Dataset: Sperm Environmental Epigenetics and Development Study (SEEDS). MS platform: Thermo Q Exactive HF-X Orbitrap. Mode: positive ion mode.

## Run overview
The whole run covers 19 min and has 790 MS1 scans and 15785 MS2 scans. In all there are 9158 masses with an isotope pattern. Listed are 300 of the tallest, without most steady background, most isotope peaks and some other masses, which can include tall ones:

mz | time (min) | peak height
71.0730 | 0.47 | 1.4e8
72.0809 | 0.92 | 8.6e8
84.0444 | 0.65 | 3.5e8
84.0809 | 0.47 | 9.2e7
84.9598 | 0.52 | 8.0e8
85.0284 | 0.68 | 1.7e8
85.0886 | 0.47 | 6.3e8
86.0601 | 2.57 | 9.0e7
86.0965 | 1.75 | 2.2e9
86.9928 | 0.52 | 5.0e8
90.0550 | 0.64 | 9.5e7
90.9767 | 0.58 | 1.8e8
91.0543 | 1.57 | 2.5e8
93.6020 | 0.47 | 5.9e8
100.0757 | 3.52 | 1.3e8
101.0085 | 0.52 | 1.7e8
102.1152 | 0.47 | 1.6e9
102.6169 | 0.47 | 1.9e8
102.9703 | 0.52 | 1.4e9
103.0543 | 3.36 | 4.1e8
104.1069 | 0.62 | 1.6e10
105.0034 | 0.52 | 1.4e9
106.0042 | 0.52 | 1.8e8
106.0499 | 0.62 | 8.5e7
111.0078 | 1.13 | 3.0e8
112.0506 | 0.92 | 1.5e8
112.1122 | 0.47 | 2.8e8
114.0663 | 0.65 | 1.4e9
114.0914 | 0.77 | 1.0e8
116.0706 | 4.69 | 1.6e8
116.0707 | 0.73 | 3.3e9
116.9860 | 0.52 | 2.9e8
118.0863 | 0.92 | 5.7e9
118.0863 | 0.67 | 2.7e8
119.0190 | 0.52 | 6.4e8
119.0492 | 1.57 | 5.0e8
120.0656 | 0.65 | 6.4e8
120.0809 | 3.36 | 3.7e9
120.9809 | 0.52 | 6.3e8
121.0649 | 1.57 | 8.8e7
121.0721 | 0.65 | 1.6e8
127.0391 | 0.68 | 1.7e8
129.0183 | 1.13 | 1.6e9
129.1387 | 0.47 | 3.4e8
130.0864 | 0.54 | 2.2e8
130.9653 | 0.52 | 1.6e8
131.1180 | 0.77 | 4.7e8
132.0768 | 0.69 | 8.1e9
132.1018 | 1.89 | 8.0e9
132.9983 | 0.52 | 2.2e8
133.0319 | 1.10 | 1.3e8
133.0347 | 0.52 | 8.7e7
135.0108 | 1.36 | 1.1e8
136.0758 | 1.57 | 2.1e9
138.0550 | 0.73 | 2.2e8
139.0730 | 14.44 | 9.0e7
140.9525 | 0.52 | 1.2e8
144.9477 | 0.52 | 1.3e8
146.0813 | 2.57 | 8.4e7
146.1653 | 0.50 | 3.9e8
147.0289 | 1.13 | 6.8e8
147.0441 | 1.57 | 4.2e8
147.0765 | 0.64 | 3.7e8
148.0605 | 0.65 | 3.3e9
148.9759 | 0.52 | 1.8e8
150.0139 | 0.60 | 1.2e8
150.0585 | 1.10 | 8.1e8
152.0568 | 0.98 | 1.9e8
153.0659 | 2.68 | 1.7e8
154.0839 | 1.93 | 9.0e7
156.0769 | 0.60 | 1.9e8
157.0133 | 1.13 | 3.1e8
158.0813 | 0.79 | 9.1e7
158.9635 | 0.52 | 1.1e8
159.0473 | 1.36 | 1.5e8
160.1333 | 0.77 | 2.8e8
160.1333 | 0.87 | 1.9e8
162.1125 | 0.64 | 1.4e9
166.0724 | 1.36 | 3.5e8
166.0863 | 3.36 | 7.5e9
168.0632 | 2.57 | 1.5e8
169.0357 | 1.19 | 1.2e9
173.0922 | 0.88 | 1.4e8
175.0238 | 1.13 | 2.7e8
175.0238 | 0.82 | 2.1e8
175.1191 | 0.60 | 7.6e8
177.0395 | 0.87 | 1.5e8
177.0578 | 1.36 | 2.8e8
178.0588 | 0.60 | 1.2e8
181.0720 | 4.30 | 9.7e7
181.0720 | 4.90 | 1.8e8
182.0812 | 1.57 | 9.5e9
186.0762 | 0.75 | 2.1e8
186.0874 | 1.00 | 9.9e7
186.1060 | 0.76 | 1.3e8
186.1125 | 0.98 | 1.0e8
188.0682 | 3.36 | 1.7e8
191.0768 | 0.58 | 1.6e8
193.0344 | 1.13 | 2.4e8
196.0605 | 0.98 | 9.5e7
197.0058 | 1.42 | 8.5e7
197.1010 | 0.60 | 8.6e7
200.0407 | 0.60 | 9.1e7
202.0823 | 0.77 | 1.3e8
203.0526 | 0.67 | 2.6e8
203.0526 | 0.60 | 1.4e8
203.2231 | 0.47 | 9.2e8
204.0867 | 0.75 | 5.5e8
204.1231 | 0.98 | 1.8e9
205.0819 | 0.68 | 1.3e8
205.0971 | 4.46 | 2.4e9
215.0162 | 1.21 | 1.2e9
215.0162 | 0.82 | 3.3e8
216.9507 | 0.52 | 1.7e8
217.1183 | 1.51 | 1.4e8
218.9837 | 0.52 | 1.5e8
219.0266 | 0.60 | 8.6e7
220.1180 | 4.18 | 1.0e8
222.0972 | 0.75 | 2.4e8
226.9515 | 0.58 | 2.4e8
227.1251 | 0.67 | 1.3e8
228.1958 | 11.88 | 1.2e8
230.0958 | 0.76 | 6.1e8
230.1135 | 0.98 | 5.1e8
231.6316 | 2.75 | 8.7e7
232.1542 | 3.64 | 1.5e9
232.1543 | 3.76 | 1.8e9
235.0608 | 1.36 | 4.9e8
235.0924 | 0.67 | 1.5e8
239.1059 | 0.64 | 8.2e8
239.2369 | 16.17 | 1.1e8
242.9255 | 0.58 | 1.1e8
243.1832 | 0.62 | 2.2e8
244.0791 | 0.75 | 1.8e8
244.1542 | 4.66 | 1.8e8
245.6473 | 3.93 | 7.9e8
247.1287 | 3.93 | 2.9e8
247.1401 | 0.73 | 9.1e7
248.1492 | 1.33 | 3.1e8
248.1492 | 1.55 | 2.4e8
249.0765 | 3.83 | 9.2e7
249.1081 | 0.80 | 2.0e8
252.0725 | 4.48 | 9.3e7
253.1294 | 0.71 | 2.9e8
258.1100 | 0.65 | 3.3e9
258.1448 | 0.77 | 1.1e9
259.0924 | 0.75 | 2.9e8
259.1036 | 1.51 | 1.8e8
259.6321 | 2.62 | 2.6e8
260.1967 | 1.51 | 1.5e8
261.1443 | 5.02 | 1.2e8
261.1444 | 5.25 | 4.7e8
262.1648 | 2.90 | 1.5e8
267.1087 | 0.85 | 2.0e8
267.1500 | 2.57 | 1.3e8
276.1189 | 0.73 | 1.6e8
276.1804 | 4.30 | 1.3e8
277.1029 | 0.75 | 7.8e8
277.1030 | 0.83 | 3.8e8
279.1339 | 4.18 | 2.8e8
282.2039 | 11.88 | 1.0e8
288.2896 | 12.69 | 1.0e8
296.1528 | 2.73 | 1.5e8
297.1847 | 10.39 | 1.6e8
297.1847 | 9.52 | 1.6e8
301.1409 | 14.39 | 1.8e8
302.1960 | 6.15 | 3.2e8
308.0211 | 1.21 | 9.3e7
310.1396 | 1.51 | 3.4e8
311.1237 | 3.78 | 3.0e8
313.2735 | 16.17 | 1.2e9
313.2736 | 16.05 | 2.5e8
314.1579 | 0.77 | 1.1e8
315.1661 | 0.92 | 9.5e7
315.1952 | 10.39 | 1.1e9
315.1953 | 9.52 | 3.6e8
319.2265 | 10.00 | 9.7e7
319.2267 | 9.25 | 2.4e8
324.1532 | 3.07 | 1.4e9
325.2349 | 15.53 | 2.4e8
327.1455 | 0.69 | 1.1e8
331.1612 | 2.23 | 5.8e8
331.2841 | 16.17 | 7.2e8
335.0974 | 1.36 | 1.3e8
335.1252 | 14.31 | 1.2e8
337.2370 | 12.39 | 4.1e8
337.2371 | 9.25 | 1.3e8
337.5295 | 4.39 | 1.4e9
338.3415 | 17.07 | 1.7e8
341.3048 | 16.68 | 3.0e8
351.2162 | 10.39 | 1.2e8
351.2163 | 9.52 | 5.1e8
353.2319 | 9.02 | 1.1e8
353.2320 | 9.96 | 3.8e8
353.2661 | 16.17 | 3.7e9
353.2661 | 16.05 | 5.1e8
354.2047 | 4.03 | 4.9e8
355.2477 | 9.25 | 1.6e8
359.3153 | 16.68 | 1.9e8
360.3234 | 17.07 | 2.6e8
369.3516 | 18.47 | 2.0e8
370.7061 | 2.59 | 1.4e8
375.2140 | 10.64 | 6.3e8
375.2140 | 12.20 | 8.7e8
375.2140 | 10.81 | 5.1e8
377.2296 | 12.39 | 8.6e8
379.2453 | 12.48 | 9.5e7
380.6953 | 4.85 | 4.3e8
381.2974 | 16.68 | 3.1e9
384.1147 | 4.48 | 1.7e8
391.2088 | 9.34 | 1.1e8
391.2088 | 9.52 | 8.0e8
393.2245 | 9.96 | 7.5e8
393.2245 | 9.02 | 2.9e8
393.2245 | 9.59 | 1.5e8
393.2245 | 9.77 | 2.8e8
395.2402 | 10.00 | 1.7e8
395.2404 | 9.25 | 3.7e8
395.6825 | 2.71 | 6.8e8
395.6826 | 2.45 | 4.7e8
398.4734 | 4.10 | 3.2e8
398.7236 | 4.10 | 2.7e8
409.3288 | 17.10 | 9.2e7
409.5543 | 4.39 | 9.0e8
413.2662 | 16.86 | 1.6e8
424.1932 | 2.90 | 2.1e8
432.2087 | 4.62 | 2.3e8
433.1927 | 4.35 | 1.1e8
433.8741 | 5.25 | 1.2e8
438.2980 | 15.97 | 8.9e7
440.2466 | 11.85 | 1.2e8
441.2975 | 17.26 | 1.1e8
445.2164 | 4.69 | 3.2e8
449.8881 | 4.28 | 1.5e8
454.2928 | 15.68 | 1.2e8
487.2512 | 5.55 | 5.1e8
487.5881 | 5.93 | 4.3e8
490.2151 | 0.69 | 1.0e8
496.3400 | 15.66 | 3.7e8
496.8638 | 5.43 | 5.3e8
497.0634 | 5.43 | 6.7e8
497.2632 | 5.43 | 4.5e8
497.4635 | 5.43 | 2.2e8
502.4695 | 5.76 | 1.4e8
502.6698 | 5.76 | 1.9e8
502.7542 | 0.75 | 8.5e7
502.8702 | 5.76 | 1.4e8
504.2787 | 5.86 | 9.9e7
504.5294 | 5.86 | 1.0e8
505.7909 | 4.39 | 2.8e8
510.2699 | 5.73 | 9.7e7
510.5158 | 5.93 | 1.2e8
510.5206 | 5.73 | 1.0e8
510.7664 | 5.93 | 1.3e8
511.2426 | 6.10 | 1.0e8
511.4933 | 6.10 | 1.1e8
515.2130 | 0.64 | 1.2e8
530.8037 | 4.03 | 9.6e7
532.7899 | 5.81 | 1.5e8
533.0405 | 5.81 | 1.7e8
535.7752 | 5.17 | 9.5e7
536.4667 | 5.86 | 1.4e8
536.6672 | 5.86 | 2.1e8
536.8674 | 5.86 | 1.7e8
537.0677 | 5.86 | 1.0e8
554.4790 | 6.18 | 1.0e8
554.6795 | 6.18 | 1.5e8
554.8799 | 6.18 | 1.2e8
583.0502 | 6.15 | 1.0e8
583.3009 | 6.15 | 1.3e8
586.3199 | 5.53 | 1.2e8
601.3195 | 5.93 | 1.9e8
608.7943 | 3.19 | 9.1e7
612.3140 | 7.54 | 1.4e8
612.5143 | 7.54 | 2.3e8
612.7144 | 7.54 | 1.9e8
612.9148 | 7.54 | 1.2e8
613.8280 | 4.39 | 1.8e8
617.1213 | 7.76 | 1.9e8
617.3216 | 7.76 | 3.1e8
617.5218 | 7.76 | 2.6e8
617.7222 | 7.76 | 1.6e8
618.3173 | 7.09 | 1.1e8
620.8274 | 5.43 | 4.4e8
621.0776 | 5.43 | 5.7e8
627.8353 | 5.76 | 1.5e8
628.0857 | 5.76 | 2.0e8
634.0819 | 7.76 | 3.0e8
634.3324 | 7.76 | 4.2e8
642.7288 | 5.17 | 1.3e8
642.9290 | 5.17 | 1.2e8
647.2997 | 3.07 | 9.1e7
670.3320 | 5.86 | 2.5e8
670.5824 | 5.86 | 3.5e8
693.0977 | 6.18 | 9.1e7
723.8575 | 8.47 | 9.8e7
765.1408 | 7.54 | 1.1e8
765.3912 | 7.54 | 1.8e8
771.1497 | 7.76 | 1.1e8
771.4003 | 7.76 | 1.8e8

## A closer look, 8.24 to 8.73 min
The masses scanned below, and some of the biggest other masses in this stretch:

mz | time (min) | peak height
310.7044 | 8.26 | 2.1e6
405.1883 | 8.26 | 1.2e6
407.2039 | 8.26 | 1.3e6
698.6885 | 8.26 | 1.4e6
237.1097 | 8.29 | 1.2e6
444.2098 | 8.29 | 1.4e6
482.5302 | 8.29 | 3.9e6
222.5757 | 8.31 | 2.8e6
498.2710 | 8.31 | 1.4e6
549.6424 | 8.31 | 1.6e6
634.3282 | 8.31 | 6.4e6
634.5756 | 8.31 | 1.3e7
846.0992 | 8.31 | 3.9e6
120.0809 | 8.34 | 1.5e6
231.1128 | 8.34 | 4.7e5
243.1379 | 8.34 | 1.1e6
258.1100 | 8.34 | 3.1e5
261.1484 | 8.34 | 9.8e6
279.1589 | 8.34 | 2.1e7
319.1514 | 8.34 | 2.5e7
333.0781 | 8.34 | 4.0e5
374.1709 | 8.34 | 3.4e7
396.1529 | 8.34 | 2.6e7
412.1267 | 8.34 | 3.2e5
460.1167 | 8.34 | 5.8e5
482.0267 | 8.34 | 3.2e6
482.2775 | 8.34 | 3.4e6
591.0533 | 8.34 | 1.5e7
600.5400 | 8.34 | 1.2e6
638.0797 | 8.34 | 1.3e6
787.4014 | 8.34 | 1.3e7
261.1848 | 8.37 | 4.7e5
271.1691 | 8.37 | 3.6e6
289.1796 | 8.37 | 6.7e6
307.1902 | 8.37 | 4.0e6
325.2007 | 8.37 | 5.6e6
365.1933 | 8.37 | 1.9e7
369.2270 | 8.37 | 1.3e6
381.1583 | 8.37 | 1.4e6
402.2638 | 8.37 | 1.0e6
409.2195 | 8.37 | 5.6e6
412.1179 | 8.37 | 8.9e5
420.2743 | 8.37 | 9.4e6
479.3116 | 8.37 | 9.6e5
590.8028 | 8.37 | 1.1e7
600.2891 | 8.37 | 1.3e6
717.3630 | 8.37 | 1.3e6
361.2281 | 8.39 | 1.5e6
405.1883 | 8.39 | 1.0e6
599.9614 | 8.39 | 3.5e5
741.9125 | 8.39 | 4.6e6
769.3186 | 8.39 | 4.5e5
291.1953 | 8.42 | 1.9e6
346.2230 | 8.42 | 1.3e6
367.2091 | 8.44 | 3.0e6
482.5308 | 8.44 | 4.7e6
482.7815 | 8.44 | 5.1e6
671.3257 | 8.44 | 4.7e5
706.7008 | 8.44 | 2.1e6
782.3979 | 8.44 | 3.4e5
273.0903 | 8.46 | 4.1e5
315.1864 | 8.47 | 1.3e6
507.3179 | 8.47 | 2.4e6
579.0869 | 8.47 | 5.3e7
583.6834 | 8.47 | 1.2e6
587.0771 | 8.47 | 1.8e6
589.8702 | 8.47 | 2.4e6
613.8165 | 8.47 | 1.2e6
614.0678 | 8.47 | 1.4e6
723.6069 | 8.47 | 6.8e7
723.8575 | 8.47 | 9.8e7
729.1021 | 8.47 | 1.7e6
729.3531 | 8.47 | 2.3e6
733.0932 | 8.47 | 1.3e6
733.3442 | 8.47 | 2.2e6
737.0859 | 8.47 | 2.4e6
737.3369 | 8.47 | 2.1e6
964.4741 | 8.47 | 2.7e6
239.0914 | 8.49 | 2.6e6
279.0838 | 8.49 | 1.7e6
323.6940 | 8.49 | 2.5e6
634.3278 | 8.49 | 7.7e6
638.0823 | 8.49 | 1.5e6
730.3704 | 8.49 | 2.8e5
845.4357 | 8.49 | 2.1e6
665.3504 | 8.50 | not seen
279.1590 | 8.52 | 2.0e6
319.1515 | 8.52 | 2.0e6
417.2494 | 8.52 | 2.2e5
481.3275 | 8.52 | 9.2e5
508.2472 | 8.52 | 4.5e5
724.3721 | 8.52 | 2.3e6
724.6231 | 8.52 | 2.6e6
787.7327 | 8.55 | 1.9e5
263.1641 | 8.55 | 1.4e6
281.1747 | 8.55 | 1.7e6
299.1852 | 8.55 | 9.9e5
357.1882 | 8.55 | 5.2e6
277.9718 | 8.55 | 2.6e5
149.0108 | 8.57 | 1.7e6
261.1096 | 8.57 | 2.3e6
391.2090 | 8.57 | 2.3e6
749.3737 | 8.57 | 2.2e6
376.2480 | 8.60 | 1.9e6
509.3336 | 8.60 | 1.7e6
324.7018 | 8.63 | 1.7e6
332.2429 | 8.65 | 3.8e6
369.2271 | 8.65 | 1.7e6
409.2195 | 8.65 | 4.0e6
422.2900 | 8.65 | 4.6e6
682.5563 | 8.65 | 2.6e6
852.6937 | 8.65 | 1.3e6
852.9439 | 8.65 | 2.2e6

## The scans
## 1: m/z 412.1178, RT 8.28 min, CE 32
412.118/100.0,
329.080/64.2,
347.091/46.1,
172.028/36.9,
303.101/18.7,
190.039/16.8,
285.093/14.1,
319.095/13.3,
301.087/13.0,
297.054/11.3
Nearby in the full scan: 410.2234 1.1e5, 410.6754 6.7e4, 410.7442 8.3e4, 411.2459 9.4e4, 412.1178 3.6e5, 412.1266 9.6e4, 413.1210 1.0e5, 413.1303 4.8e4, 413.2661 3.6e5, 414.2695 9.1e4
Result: Reads as metal adduct ion.

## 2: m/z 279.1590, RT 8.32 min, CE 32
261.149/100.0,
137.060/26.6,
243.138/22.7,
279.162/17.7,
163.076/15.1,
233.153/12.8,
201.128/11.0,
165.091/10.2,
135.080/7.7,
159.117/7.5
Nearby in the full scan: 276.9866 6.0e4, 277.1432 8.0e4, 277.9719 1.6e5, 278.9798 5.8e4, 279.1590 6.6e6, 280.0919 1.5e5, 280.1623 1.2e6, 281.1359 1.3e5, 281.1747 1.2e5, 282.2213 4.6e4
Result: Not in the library, but it fragments like 9a-hydroxy-3,4a,5-trimethyl-5,6,7,8,8a,9-hexahydro-4H-benzo[f][1]benzofuran-2-one (CC1=C2CC3(C)C(C)CCCC3CC2(O)OC1=O) offset by +27.9949 = +CO. 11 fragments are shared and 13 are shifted. So [M+H]+ of C16H22O4. The formula is firmer than the structure.
Annotated peaks:
m/z 135.080 C9H11O+
m/z 137.060 C8H9O2+
m/z 159.117 C12H15+
m/z 163.076 C10H11O2+
m/z 165.091 C10H13O2+
m/z 233.153 C15H21O2+
m/z 243.138 C16H19O2+
m/z 261.149 C16H21O3+
m/z 279.162 precursor

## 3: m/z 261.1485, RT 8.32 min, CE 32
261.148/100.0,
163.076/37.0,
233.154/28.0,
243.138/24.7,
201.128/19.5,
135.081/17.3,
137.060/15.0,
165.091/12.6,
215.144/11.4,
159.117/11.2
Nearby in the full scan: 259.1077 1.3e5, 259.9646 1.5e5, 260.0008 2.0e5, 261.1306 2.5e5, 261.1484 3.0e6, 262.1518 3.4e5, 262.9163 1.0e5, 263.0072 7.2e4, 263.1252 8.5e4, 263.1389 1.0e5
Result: Elutes with scan 2, and together they fit one molecule, C16H22O4, as [M+H]+ there and [M+H-H2O]+ here. That would make the ion C16H21O3+.
Annotated peaks:
m/z 135.081 C9H11O+
m/z 137.060 C8H9O2+
m/z 159.117 C12H15+
m/z 163.076 C10H11O2+
m/z 165.091 C10H13O2+
m/z 201.128 C14H17O+
m/z 215.144 C15H19O+
m/z 233.154 C15H21O2+
m/z 243.138 C16H19O2+
m/z 261.148 precursor

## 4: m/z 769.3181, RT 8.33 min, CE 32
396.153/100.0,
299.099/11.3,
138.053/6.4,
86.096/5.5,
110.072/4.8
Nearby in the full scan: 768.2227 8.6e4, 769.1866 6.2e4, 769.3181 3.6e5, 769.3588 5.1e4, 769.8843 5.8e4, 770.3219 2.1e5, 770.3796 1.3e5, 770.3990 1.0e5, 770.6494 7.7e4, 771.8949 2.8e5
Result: C38H46N6NaO10+; most likely C19H23N3O5 as [2M+Na]+. No structure assigned. Another ion of the same compound would help confirm this.
Annotated peaks:
m/z 86.096 C5H12N+
m/z 110.072 C5H8N3+
m/z 138.053 C5H9NNaO2+

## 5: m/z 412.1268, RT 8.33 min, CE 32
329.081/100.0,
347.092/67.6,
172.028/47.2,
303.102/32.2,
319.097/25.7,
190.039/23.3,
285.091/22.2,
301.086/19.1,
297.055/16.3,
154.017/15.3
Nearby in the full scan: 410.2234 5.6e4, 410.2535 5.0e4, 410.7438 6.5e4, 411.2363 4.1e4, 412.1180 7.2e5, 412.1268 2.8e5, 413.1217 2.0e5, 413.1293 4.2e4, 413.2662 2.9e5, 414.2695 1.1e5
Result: Appears at about the same time as scan 4, and together they fit one molecule, C19H23N3O5, as [2M+Na]+ there and [M+K]+ here. Without that clue: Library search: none. Candidate ion formulas, none certain: C17H23N3O7P+, score 0.26. The spectrum may be mixed.

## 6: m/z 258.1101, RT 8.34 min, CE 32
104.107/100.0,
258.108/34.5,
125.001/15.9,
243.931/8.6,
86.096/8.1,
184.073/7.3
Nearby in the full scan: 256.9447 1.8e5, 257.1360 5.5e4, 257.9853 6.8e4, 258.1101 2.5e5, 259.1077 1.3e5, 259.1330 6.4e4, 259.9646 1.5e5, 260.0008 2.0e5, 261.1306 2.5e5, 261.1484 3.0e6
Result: [M]+, C8H21NO6P, C[N+](C)(C)CCOP(=O)(O)OCC(O)CO, Glycero-3-phosphocholine [level 2]. Class: Glycerophospholipids.
Annotated peaks:
m/z 86.096 C5H12N+
m/z 104.107 C5H14NO+
m/z 125.001 C2H6O4P+
m/z 184.073 C5H15NO4P+
m/z 258.108 precursor

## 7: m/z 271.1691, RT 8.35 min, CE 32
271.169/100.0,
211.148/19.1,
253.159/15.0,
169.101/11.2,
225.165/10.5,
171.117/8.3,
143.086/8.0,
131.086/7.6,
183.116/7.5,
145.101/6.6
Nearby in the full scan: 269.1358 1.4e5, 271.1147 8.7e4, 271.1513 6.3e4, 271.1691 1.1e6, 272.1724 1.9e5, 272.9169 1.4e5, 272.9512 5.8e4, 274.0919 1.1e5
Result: Ion formula C18H23O2+; adduct and structure open.
Annotated peaks:
m/z 131.086 C10H11+
m/z 143.086 C11H11+
m/z 145.101 C11H13+
m/z 169.101 C13H13+
m/z 171.117 C13H15+
m/z 183.116 C14H15+
m/z 211.148 C16H19+
m/z 253.159 C18H21O+
m/z 271.169 precursor

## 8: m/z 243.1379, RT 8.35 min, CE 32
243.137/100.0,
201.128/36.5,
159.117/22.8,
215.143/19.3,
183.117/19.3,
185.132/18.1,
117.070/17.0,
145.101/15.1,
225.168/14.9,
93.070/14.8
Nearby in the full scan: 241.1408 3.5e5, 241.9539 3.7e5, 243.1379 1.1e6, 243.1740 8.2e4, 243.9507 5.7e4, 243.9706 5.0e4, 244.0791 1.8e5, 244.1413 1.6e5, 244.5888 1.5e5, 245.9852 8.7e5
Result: Appears at about the same time as scan 2, and the two masses fit one molecule, C16H22O4, as [M+H]+ there and [M+H-2H2O]+ here. So this ion is probably C16H19O2+.
Annotated peaks:
m/z 93.070 C7H9+
m/z 117.070 C9H9+
m/z 145.101 C11H13+
m/z 159.117 C12H15+
m/z 183.117 C14H15+
m/z 185.132 C14H17+
m/z 201.128 C14H17O+
m/z 215.143 C15H19O+
m/z 243.137 precursor

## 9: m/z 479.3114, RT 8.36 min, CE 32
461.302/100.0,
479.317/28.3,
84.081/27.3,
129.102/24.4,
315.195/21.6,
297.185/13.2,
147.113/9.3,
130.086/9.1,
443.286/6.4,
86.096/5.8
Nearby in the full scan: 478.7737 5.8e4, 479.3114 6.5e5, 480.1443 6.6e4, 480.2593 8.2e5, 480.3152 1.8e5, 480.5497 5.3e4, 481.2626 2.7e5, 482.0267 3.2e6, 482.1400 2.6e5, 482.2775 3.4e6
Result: Ion formula C26H43N2O6+; adduct and structure open.
Annotated peaks:
m/z 84.081 C5H10N+
m/z 86.096 C5H12N+
m/z 129.102 C6H13N2O+
m/z 130.086 C6H12NO2+
m/z 147.113 C6H15N2O2+
m/z 315.195 C20H27O3+
m/z 461.302 C26H41N2O5+
m/z 479.317 precursor

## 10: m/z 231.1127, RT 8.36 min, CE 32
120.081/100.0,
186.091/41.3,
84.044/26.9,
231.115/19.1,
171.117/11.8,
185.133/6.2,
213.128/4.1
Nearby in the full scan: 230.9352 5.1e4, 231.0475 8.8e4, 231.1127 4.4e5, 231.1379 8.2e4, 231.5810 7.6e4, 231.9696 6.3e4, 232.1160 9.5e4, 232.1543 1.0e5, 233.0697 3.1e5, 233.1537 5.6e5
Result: Ion formula C13H15N2O2+; adduct and structure open.
Annotated peaks:
m/z 84.044 C4H6NO+
m/z 120.081 C8H10N+
m/z 186.091 C12H12NO+
m/z 231.115 precursor
Structure candidates, most likely first:
4-amino-5-(2,3-dihydroindol-1-yl)-5-oxopentanoic acid, NC(CCC(=O)O)C(=O)N1CCc2ccccc21 as [M+H-H2O]+: 19%
3-(1,3-dihydroisoindol-2-yl)piperidine-2,6-dione, O=C1CCC(N2Cc3ccccc3C2)C(=O)N1 as [M+H]+: 8%
O=C1NC2CCC(=O)N2C1Cc1ccccc1 as [M+H]+: 7%
N-(2-hydroxy-2-phenylethyl)-5-oxopyrrolidine-2-carboxamide, O=C1CCC(C(=O)NCC(O)c2ccccc2)N1 as [M+H-H2O]+: 4%
something else: 62%

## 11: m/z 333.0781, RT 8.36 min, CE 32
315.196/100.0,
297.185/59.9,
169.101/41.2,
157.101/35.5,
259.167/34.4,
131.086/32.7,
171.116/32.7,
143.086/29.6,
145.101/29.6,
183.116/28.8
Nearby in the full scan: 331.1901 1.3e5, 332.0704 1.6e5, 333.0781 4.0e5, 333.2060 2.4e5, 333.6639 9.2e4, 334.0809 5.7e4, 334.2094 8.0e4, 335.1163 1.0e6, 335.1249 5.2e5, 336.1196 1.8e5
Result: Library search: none. Formula: undetermined. Low-mass fragments fit 171.116 C13H15+, 169.101 C13H13+, 157.101 C12H13+, 145.101 C11H13+, 143.086 C11H11+, 131.086 C10H11+.

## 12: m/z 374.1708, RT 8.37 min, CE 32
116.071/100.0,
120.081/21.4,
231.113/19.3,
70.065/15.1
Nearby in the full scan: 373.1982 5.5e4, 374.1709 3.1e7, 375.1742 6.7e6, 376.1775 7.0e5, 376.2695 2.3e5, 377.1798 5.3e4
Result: Elutes with scan 4, and together they fit one molecule, C19H23N3O5, as [2M+Na]+ there and [M+H]+ here. Tentatively O=C1CCC(C(=O)NC(Cc2ccccc2)C(=O)N2CCCC2C(=O)O)N1 or a related isomer (C19H23N3O5, [M+H]+).
Annotated peaks:
m/z 70.065 C4H8N+
m/z 116.071 C5H10NO2+
m/z 120.081 C8H10N+
m/z 231.113 C13H15N2O2+

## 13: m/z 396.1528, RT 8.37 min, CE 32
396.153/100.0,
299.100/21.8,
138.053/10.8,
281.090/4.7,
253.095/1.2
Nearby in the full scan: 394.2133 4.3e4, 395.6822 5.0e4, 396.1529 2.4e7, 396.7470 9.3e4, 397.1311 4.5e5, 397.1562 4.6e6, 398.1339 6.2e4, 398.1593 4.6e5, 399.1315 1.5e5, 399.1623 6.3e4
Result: Comes out with scan 12, and the two masses fit one molecule, C19H23N3O5, as [M+H]+ there and [M+Na]+ here. That would make the ion C19H23N3NaO5+.
Annotated peaks:
m/z 138.053 C5H9NNaO2+
m/z 253.095 C13H14N2NaO2+
m/z 281.090 C14H14N2NaO3+
m/z 299.100 C14H16N2NaO4+
m/z 396.153 precursor
Structure candidates for C19H23N3O5 [M+Na]+, most likely first:
O=C1CCC(C(=O)NC(Cc2ccccc2)C(=O)N2CCCC2C(=O)O)N1: 48%
CC(C)CC(C(=O)N1CCCC1C(=O)O)n1c(O)nc2ccccc2c1=O: 5%
something else: 47%

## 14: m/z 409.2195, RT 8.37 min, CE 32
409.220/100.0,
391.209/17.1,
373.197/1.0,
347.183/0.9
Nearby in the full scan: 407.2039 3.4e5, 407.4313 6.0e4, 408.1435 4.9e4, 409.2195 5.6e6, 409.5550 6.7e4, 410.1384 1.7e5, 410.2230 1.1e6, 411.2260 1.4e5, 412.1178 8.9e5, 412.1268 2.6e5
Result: C20H34NaO7+; most likely C20H34O7 as [M+Na]+. No structure assigned.
Annotated peaks:
m/z 347.183 C18H28NaO5+
m/z 391.209 C20H32NaO6+
m/z 409.220 precursor
Structure candidates for C20H34O7 [M+Na]+, most likely first:
Rhodojaponin VI, CC1(O)CC23CC(O)C4(O)C(C(O)C(O)C4(C)C)C(C)(O)C2CCC1C3O: 12%
CC(O)CCCC(O)C=CC1C(O)CC(O)C1CC(=O)CCCCC(=O)O: 11%
Kalmitoxin I, CC1(O)CC23C(O)C1CCC2C(C)(O)C1CC(O)C(C)(C)C1(O)C(O)C3O: 5%
something else: 72%

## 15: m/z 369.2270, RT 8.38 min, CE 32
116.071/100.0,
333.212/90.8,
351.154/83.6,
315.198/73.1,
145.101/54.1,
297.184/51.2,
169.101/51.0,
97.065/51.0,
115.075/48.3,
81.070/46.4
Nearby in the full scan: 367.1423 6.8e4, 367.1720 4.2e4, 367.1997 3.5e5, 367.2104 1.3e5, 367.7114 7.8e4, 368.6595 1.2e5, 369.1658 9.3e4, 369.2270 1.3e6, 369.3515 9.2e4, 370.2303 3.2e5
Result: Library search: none. Formula: undetermined. Low-mass fragments fit 169.101 C13H13+, 145.101 C11H13+, 116.071 C5H10NO2+, 115.075 C6H11O2+, 97.065 C6H9O+, 81.070 C6H9+.

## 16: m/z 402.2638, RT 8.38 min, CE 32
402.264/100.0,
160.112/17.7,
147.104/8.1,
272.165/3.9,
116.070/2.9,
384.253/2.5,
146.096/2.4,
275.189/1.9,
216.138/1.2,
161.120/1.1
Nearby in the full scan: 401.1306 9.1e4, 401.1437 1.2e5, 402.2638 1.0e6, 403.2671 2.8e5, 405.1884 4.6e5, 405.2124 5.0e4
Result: Best ion formula, uncertain: C24H36NO4+. Another ion of the same compound would help confirm this.
Annotated peaks:
m/z 116.070 C5H10NO2+
m/z 146.096 C10H12N+
m/z 147.104 C10H13N+•
m/z 160.112 C11H14N+
m/z 216.138 C14H18NO+
m/z 272.165 C17H22NO2+
m/z 275.189 C17H25NO2+•
m/z 384.253 C24H34NO3+
m/z 402.264 precursor

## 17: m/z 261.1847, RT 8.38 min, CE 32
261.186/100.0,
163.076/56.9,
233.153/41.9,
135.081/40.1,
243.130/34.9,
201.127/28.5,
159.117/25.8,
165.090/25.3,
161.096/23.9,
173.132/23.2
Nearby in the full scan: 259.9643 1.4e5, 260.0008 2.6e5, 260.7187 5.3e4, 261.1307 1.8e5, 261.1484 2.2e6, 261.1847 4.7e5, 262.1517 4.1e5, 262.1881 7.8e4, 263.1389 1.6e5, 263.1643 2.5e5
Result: Ion formula C17H25O2+; adduct and structure open.
Annotated peaks:
m/z 135.081 C9H11O+
m/z 159.117 C12H15+
m/z 161.096 C11H13O+
m/z 163.076 C10H11O2+
m/z 173.132 C13H17+
m/z 201.127 C14H17O+
m/z 233.153 C15H21O2+
m/z 261.186 precursor

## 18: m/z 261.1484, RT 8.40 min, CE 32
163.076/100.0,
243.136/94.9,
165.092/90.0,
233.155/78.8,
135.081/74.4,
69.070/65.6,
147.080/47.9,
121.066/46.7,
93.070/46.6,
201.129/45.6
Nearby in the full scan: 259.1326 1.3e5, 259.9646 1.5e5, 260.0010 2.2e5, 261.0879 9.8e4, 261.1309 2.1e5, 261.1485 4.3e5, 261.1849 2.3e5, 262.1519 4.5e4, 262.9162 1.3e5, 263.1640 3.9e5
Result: Elutes with scan 2, and together they fit one molecule, C16H22O4, as [M+H]+ there and [M+H-H2O]+ here. Without that clue: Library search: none. Formula: undetermined. Losses from the precursor: CO to 233.155, C2H4O2 to 201.129. Low-mass fragments fit 165.092 C10H13O2+, 135.081 C9H11O+, 93.070 C7H9+, 69.070 C5H9+. The spectrum may be mixed.

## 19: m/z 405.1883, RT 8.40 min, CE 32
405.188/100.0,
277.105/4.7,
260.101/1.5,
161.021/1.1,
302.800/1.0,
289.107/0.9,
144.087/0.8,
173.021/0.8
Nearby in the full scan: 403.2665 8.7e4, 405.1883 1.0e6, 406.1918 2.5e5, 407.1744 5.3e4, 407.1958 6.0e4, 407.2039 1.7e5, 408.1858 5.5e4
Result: C20H30NaO7+; most likely C20H30O7 as [M+Na]+. No structure assigned.
Annotated peaks:
m/z 161.021 C7H6NaO3+
m/z 173.021 C8H6NaO3+
m/z 260.101 C13H17NaO4+•
m/z 277.105 C13H18NaO5+
m/z 405.188 precursor

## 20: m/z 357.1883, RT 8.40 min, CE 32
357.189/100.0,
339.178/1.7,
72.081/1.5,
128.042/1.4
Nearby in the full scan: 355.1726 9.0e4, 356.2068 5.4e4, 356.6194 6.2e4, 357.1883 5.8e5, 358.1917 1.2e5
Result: Best ion formula, uncertain: C16H30NaO7+. This scan alone may not settle the call.

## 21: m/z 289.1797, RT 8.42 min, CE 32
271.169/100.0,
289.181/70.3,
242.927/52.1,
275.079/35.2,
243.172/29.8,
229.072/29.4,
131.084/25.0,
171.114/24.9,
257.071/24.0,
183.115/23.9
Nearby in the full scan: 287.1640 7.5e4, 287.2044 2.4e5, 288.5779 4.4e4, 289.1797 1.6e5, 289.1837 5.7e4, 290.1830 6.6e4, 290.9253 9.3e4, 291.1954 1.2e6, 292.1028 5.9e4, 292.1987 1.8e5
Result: Ion formula C18H25O3+; adduct and structure open.

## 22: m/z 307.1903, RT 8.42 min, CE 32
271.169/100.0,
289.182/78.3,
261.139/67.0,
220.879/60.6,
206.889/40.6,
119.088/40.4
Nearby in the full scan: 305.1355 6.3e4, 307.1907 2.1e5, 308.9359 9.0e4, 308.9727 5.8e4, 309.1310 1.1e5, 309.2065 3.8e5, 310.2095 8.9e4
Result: Best ion formula, uncertain: C18H27O4+.

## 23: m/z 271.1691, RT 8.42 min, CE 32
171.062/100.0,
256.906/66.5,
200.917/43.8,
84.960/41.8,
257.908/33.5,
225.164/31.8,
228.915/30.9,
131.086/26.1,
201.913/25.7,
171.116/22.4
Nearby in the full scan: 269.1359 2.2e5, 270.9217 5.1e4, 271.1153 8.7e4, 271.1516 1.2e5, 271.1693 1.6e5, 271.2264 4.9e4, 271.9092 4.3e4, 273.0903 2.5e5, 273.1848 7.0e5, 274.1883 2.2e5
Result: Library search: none. Formula: undetermined. Losses from the precursor: CH2O2 to 225.164. Low-mass fragments fit 131.086 C10H11+. The spectrum may be mixed.

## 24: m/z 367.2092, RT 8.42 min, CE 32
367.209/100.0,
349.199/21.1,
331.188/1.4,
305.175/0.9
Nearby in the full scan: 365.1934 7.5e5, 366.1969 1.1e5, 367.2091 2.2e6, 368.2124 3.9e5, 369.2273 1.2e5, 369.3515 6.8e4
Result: C18H32NaO6+; most likely C18H32O6 as [M+Na]+. No structure assigned.
Annotated peaks:
m/z 349.199 C18H30NaO5+
m/z 367.209 precursor

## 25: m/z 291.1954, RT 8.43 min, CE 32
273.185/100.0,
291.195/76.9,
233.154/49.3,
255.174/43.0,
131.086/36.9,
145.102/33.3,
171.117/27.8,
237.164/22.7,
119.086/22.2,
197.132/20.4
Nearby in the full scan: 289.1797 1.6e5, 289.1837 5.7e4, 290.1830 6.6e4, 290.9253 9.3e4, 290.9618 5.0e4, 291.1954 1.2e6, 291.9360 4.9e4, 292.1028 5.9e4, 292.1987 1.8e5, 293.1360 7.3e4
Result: Ion formula C18H27O3+; adduct and structure open.
Annotated peaks:
m/z 119.086 C9H11+
m/z 131.086 C10H11+
m/z 145.102 C11H13+
m/z 171.117 C13H15+
m/z 197.132 C15H17+
m/z 233.154 C15H21O2+
m/z 237.164 C18H21+
m/z 255.174 C18H23O+
m/z 273.185 C18H25O2+
m/z 291.195 precursor

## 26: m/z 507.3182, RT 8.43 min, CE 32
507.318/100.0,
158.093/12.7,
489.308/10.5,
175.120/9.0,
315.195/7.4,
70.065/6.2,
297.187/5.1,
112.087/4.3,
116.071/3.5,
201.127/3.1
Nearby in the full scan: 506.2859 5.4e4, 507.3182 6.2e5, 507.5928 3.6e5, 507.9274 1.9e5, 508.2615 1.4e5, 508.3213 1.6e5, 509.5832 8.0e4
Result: C26H43N4O6+; most likely C26H42N4O6 as [M+H]+. No structure assigned.
Annotated peaks:
m/z 70.065 C4H8N+
m/z 112.087 C5H10N3+
m/z 116.071 C5H10NO2+
m/z 158.093 C6H12N3O2+
m/z 175.120 C6H15N4O2+
m/z 201.127 C14H17O+
m/z 315.195 C20H27O3+
m/z 489.308 C26H41N4O5+
m/z 507.318 precursor

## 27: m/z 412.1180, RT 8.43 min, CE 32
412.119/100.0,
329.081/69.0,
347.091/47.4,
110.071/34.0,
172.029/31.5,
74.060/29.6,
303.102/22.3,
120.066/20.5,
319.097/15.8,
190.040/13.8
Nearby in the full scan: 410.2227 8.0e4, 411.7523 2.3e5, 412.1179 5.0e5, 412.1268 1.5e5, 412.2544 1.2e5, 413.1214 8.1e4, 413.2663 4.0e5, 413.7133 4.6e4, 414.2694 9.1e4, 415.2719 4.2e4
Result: Reads as metal adduct ion.

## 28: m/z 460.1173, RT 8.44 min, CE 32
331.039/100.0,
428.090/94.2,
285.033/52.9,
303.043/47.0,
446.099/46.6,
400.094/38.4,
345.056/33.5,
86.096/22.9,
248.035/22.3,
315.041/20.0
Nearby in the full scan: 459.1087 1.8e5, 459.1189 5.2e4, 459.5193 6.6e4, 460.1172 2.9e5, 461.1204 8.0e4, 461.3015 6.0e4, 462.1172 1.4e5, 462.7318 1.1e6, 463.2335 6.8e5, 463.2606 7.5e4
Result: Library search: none. Formula: undetermined. Low-mass fragments fit 86.096 C5H12N+.

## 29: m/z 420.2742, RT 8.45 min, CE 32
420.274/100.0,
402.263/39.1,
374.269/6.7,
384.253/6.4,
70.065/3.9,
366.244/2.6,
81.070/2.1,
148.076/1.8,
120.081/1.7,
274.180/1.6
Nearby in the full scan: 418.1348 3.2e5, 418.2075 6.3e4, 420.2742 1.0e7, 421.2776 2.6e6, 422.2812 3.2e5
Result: C24H38NO5+; most likely C24H37NO5 as [M+H]+. No structure assigned.
Annotated peaks:
m/z 70.065 C4H8N+
m/z 81.070 C6H9+
m/z 120.081 C8H10N+
m/z 148.076 C9H10NO+
m/z 274.180 C17H24NO2+
m/z 366.244 C24H32NO2+
m/z 374.269 C23H36NO3+
m/z 384.253 C24H34NO3+
m/z 402.263 C24H36NO4+
m/z 420.274 precursor
Structure candidates for C24H37NO5 [M+H]+, most likely first:
Aspochalasin E, CC1=CC2C=C(C)C(C)C3C(CC(C)C)NC(=O)C23C(=O)CC(O)C(O)C(O)CC1: 15%
something else: 85%

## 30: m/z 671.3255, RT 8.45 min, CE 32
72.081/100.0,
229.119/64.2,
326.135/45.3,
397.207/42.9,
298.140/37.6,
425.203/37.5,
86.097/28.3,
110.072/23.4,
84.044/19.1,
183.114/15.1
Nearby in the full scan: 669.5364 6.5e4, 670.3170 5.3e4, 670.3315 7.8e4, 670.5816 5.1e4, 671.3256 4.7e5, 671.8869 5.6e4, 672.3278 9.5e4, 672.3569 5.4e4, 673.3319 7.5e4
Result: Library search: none. Formula: undetermined. Low-mass fragments fit 110.072 C5H8N3+, 86.097 C5H12N+, 84.044 C4H6NO+, 72.081 C4H10N+.

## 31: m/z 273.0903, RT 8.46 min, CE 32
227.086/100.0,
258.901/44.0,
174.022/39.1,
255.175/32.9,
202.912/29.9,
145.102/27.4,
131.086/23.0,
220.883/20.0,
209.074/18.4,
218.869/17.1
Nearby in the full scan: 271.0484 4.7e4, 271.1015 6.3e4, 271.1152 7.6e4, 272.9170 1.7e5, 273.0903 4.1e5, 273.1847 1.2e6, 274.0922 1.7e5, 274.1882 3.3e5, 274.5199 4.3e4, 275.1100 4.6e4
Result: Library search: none. Formula: undetermined. Losses from the precursor: CH2O2 to 227.086. Low-mass fragments fit 131.086 C10H11+. The spectrum may be mixed.

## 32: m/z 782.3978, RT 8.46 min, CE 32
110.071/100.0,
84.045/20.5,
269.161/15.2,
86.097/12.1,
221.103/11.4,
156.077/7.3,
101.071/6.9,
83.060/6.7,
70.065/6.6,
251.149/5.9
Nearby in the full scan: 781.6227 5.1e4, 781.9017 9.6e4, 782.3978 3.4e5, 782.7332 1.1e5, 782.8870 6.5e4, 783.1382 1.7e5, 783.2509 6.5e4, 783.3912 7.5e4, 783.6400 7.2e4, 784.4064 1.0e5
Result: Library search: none. Formula: undetermined. Low-mass fragments fit 156.077 C6H10N3O2+, 110.071 C5H8N3+, 101.071 C4H9N2O+, 86.097 C5H12N+, 84.045 C4H6NO+, 83.060 C4H7N2+, 70.065 C4H8N+. The spectrum may be mixed.

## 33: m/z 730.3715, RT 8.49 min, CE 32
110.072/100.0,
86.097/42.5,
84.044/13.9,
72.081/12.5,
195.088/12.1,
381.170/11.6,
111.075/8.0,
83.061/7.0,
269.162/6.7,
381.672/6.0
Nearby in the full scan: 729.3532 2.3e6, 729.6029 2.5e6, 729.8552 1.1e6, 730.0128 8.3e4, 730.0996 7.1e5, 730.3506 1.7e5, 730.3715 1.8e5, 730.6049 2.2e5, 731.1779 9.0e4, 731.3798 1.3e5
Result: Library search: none. Formula: undetermined. Low-mass fragments fit 110.072 C5H8N3+, 86.097 C5H12N+, 84.044 C4H6NO+, 83.061 C4H7N2+, 72.081 C4H10N+. The spectrum may be mixed.

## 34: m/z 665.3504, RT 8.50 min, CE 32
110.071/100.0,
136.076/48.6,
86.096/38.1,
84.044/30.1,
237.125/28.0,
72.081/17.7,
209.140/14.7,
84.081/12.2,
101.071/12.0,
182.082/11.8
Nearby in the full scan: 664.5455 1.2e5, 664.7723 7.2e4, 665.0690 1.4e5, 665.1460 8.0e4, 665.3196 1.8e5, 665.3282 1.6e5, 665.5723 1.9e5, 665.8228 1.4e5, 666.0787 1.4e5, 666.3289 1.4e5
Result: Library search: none. Formula: undetermined. Low-mass fragments fit 136.076 C8H10NO+, 110.071 C5H8N3+, 101.071 C4H9N2O+, 86.096 C5H12N+, 84.081 C5H10N+, 84.044 C4H6NO+, 72.081 C4H10N+.

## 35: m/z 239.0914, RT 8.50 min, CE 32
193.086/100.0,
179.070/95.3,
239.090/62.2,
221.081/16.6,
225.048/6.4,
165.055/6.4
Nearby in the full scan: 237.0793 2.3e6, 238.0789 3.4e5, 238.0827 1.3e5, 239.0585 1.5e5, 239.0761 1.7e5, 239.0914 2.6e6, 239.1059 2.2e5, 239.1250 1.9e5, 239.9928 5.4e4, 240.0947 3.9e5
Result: Level 3: related to the [M+H-H2O]+ ion of 3-hydroxy-4,6-nonadienoic acid, CCC=CC=CC(O)CC(=O)O, with +C3H2O3 (+86.0004 Da). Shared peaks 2, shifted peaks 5. Ion formula C12H15O5+. The link is tentative.
Annotated peaks:
m/z 165.055 C9H9O3+
m/z 179.070 C10H11O3+
m/z 193.086 C11H13O3+
m/z 221.081 C12H13O4+
m/z 239.090 precursor

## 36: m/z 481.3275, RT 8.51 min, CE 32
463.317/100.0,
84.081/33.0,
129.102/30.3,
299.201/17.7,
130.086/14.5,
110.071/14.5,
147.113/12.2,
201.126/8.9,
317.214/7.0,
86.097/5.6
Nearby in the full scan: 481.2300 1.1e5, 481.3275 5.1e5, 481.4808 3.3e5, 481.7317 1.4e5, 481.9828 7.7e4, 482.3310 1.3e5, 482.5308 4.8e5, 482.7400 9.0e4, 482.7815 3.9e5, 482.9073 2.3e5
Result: Ion formula C26H45N2O6+; adduct and structure open.
Annotated peaks:
m/z 84.081 C5H10N+
m/z 86.097 C5H12N+
m/z 129.102 C6H13N2O+
m/z 130.086 C6H12NO2+
m/z 147.113 C6H15N2O2+
m/z 463.317 C26H43N2O5+

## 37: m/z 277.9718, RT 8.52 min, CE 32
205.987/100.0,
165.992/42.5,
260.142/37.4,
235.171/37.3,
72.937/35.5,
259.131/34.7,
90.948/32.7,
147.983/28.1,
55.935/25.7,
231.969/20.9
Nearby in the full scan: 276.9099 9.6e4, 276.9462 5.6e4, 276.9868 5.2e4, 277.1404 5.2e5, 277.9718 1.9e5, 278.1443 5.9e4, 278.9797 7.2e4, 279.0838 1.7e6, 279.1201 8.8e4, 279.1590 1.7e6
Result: Reads as inorganic or metal-containing ion.

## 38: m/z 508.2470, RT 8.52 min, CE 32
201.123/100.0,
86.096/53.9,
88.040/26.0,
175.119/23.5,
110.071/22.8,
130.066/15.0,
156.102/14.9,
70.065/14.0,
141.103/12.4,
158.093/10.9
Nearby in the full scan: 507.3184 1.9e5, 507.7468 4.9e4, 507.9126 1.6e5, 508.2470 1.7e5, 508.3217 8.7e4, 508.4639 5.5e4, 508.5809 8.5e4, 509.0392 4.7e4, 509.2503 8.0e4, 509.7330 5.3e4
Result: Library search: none. Formula: undetermined. Low-mass fragments fit 158.093 C6H12N3O2+, 156.102 C8H14NO2+, 141.103 C7H13N2O+, 110.071 C5H8N3+, 88.040 C3H6NO2+, 86.096 C5H12N+, 70.065 C4H8N+. The spectrum may be mixed.

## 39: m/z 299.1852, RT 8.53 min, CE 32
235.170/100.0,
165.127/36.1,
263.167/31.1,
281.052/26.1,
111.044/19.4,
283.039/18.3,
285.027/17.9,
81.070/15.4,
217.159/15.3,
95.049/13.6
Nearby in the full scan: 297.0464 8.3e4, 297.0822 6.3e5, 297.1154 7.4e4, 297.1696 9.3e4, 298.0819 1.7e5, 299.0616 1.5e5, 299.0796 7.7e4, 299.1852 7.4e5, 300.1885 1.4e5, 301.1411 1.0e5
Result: Ion formula C16H27O5+; adduct and structure open.
Annotated peaks:
m/z 81.070 C6H9+
m/z 95.049 C6H7O+
m/z 111.044 C6H7O2+
m/z 165.127 C11H17O+
m/z 217.159 C15H21O+
m/z 235.170 C15H23O2+

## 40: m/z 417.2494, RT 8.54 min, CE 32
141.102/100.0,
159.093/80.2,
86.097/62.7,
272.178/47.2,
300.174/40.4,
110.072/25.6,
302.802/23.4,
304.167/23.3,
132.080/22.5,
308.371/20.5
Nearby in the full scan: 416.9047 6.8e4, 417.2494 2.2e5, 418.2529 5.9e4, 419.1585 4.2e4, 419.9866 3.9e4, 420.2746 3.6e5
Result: Tentatively CC(C)CC(N)C(=O)NC(Cc1c[nH]c2ccccc12)C(=O)NC(C(=O)O)C(C)C or a related isomer (C22H32N4O4, [M+H]+).
Annotated peaks:
m/z 86.097 C5H12N+
m/z 132.080 C9H10N+
m/z 141.102 C7H13N2O+
m/z 159.093 C10H11N2+
m/z 272.178 C18H24O2+•
Structure candidates for C22H32N4O4 [M+H]+, most likely first:
CC(C)CC(N)C(=O)NC(Cc1c[nH]c2ccccc12)C(=O)NC(C(=O)O)C(C)C: 28%
CCC(C)C(N)C(=O)NC(Cc1c[nH]c2ccccc12)C(=O)NC(C(=O)O)C(C)C: 9%
something else: 63%

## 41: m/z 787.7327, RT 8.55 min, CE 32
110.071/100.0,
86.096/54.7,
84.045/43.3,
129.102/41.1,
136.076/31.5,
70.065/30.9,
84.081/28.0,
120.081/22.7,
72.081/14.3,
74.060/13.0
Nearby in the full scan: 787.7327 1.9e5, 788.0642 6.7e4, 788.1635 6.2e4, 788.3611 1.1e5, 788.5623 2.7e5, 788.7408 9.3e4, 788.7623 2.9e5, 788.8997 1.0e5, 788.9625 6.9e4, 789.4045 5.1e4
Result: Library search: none. Formula: undetermined. Low-mass fragments fit 136.076 C8H10NO+, 129.102 C6H13N2O+, 110.071 C5H8N3+, 86.096 C5H12N+, 84.081 C5H10N+, 84.045 C4H6NO+, 74.060 C3H8NO+, 72.081 C4H10N+, 70.065 C4H8N+. The spectrum may be mixed.

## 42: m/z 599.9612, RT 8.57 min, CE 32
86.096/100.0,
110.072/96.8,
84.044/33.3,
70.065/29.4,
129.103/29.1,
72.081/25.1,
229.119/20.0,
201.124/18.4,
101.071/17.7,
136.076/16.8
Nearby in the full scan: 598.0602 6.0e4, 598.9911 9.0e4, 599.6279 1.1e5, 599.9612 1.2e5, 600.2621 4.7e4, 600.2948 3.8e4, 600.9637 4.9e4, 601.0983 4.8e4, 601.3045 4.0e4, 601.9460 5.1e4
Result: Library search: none. Formula: undetermined. Low-mass fragments fit 136.076 C8H10NO+, 129.103 C6H13N2O+, 110.072 C5H8N3+, 101.071 C4H9N2O+, 86.096 C5H12N+, 84.044 C4H6NO+, 72.081 C4H10N+, 70.065 C4H8N+. The spectrum may be mixed.

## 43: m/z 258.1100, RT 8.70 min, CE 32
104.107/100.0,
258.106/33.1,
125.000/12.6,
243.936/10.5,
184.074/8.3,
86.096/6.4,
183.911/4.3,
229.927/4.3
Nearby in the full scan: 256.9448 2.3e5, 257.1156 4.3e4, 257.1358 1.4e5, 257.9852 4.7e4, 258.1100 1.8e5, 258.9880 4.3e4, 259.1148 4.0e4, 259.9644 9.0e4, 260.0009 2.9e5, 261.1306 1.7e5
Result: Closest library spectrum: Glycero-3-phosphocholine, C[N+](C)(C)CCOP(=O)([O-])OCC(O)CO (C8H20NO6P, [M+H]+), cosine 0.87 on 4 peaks; too weak to name it. Candidate ion formulas, none certain: C8H21NO6P+, score 0.56. If C8H21NO6P+: peaks explained: 184.074 C5H15NO4P+, 125.000 C2H6O4P+, 104.107 C5H14NO+, 86.096 C5H12N+.

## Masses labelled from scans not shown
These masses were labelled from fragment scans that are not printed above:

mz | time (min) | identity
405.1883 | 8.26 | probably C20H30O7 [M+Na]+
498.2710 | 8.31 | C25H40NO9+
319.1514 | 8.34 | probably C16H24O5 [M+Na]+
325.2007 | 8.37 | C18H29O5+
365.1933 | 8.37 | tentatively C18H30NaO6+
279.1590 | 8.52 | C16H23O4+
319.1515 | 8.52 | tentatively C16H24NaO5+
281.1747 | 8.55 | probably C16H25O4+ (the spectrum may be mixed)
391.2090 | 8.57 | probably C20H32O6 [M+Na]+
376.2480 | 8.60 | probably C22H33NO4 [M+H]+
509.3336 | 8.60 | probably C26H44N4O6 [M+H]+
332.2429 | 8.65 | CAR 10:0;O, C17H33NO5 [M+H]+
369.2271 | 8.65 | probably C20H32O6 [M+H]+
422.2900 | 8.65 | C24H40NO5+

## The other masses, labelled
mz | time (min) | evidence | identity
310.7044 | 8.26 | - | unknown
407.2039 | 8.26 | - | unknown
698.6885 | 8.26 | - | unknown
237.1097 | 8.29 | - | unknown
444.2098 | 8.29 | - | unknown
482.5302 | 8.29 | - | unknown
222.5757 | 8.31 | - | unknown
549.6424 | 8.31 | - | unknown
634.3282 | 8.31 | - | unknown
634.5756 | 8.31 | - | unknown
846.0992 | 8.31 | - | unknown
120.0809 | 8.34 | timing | probably an in-source fragment of the molecule that gives 374.1709 (C19H23N3O5)
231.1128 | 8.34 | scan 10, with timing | C13H15N2O2+, probably an in-source fragment of the molecule that gives 374.1709 (C19H23N3O5)
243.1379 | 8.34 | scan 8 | C16H19O2+
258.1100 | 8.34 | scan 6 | putatively Glycero-3-phosphocholine, C8H21NO6P [M]+
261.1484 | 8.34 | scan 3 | C16H21O3+
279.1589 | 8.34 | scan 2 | probably C16H22O4 [M+H]+
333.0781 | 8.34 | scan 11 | unknown
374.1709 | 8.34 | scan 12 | tentatively O=C1CCC(C(=O)NC(Cc2ccccc2)C(=O)N2CCCC2C(=O)O)N1 or an isomer, C19H23N3O5 [M+H]+
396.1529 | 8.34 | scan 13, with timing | probably [M+Na]+ of the molecule that gives 374.1709 (C19H23N3O5)
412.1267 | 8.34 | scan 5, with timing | probably [M+K]+ of the molecule that gives 374.1709 (C19H23N3O5)
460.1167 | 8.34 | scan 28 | unknown
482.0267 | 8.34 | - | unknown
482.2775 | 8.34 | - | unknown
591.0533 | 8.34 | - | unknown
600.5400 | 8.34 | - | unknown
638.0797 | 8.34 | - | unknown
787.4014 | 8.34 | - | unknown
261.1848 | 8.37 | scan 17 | C17H25O2+
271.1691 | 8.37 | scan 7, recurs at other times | C18H23O2+ (perhaps background, or a peak's tail)
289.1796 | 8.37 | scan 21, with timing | probably [M+H-2H2O]+ of the molecule that gives 325.2007 (C18H28O5)
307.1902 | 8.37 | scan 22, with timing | probably [M+H-H2O]+ of the molecule that gives 325.2007 (C18H28O5)
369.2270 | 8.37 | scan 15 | unknown
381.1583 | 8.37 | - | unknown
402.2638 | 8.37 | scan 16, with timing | C24H36NO4+, probably an in-source fragment of the molecule that gives 420.2743 (C24H37NO5)
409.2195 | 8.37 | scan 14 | probably C20H34O7 [M+Na]+
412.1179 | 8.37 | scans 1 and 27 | probably a metal adduct ion
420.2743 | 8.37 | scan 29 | probably C24H37NO5 [M+H]+
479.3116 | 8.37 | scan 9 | C26H43N2O6+
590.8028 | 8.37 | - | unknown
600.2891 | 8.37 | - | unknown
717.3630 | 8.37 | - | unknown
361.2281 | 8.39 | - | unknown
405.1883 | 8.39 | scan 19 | probably C20H30O7 [M+Na]+
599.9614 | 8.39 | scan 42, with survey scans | probably an isotope peak of 599.6275
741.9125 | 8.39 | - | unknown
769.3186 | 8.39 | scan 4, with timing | probably [2M+Na]+ of the molecule that gives 374.1709 (C19H23N3O5)
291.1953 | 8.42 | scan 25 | C18H27O3+
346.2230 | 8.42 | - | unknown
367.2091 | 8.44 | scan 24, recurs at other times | probably C18H32O6 [M+Na]+ (perhaps background, or a peak's tail)
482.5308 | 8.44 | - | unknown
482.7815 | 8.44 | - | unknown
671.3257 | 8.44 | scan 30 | unknown
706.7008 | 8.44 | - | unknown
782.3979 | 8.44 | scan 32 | unknown
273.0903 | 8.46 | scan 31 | unknown
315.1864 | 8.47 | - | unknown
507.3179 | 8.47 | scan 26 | probably C26H42N4O6 [M+H]+
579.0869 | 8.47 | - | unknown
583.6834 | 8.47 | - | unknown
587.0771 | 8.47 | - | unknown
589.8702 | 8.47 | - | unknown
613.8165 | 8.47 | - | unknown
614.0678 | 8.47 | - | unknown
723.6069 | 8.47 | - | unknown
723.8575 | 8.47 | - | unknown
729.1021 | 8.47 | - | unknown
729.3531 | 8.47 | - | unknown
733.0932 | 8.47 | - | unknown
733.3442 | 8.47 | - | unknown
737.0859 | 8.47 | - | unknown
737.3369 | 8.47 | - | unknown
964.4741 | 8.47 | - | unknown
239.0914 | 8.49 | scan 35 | C12H15O5+
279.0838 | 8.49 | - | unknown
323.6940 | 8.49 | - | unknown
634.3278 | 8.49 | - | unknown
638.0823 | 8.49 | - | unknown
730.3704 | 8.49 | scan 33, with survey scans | probably an isotope peak of 729.8670
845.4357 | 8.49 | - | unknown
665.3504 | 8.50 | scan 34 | unknown
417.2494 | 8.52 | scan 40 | tentatively CC(C)CC(N)C(=O)NC(Cc1c[nH]c2ccccc12)C(=O)NC(C(=O)O)C(C)C or an isomer, C22H32N4O4 [M+H]+
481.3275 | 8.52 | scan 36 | C26H45N2O6+
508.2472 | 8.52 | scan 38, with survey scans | probably an isotope peak of 507.9125
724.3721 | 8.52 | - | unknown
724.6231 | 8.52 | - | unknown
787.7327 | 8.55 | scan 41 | unknown
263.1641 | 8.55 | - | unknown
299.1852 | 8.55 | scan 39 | C16H27O5+
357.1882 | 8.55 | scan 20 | tentatively C16H30NaO7+
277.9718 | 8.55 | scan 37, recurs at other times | probably an inorganic or metal-containing ion (perhaps background, or a peak's tail)
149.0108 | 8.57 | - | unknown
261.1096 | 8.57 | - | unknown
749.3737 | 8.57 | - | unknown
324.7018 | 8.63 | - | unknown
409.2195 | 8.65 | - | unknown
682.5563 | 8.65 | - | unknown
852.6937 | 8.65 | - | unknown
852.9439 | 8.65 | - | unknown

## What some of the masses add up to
- At 8.34 min, 6 masses probably come from one molecule, tentatively O=C1CCC(C(=O)NC(Cc2ccccc2)C(=O)N2CCCC2C(=O)O)N1 or an isomer (C19H23N3O5): 374.1709 [M+H]+, 396.1529 [M+Na]+, 412.1267 [M+K]+, 769.3186 [2M+Na]+, 120.0809 fragment and 231.1128 fragment.
- At 8.37 min, 2 masses probably come from one molecule, C24H37NO5: 420.2743 [M+H]+ and 402.2638 fragment.
- At 8.37 min, 3 masses probably come from one molecule, C18H28O5: 325.2007 [M+H]+, 307.1902 [M+H-H2O]+ and 289.1796 [M+H-2H2O]+.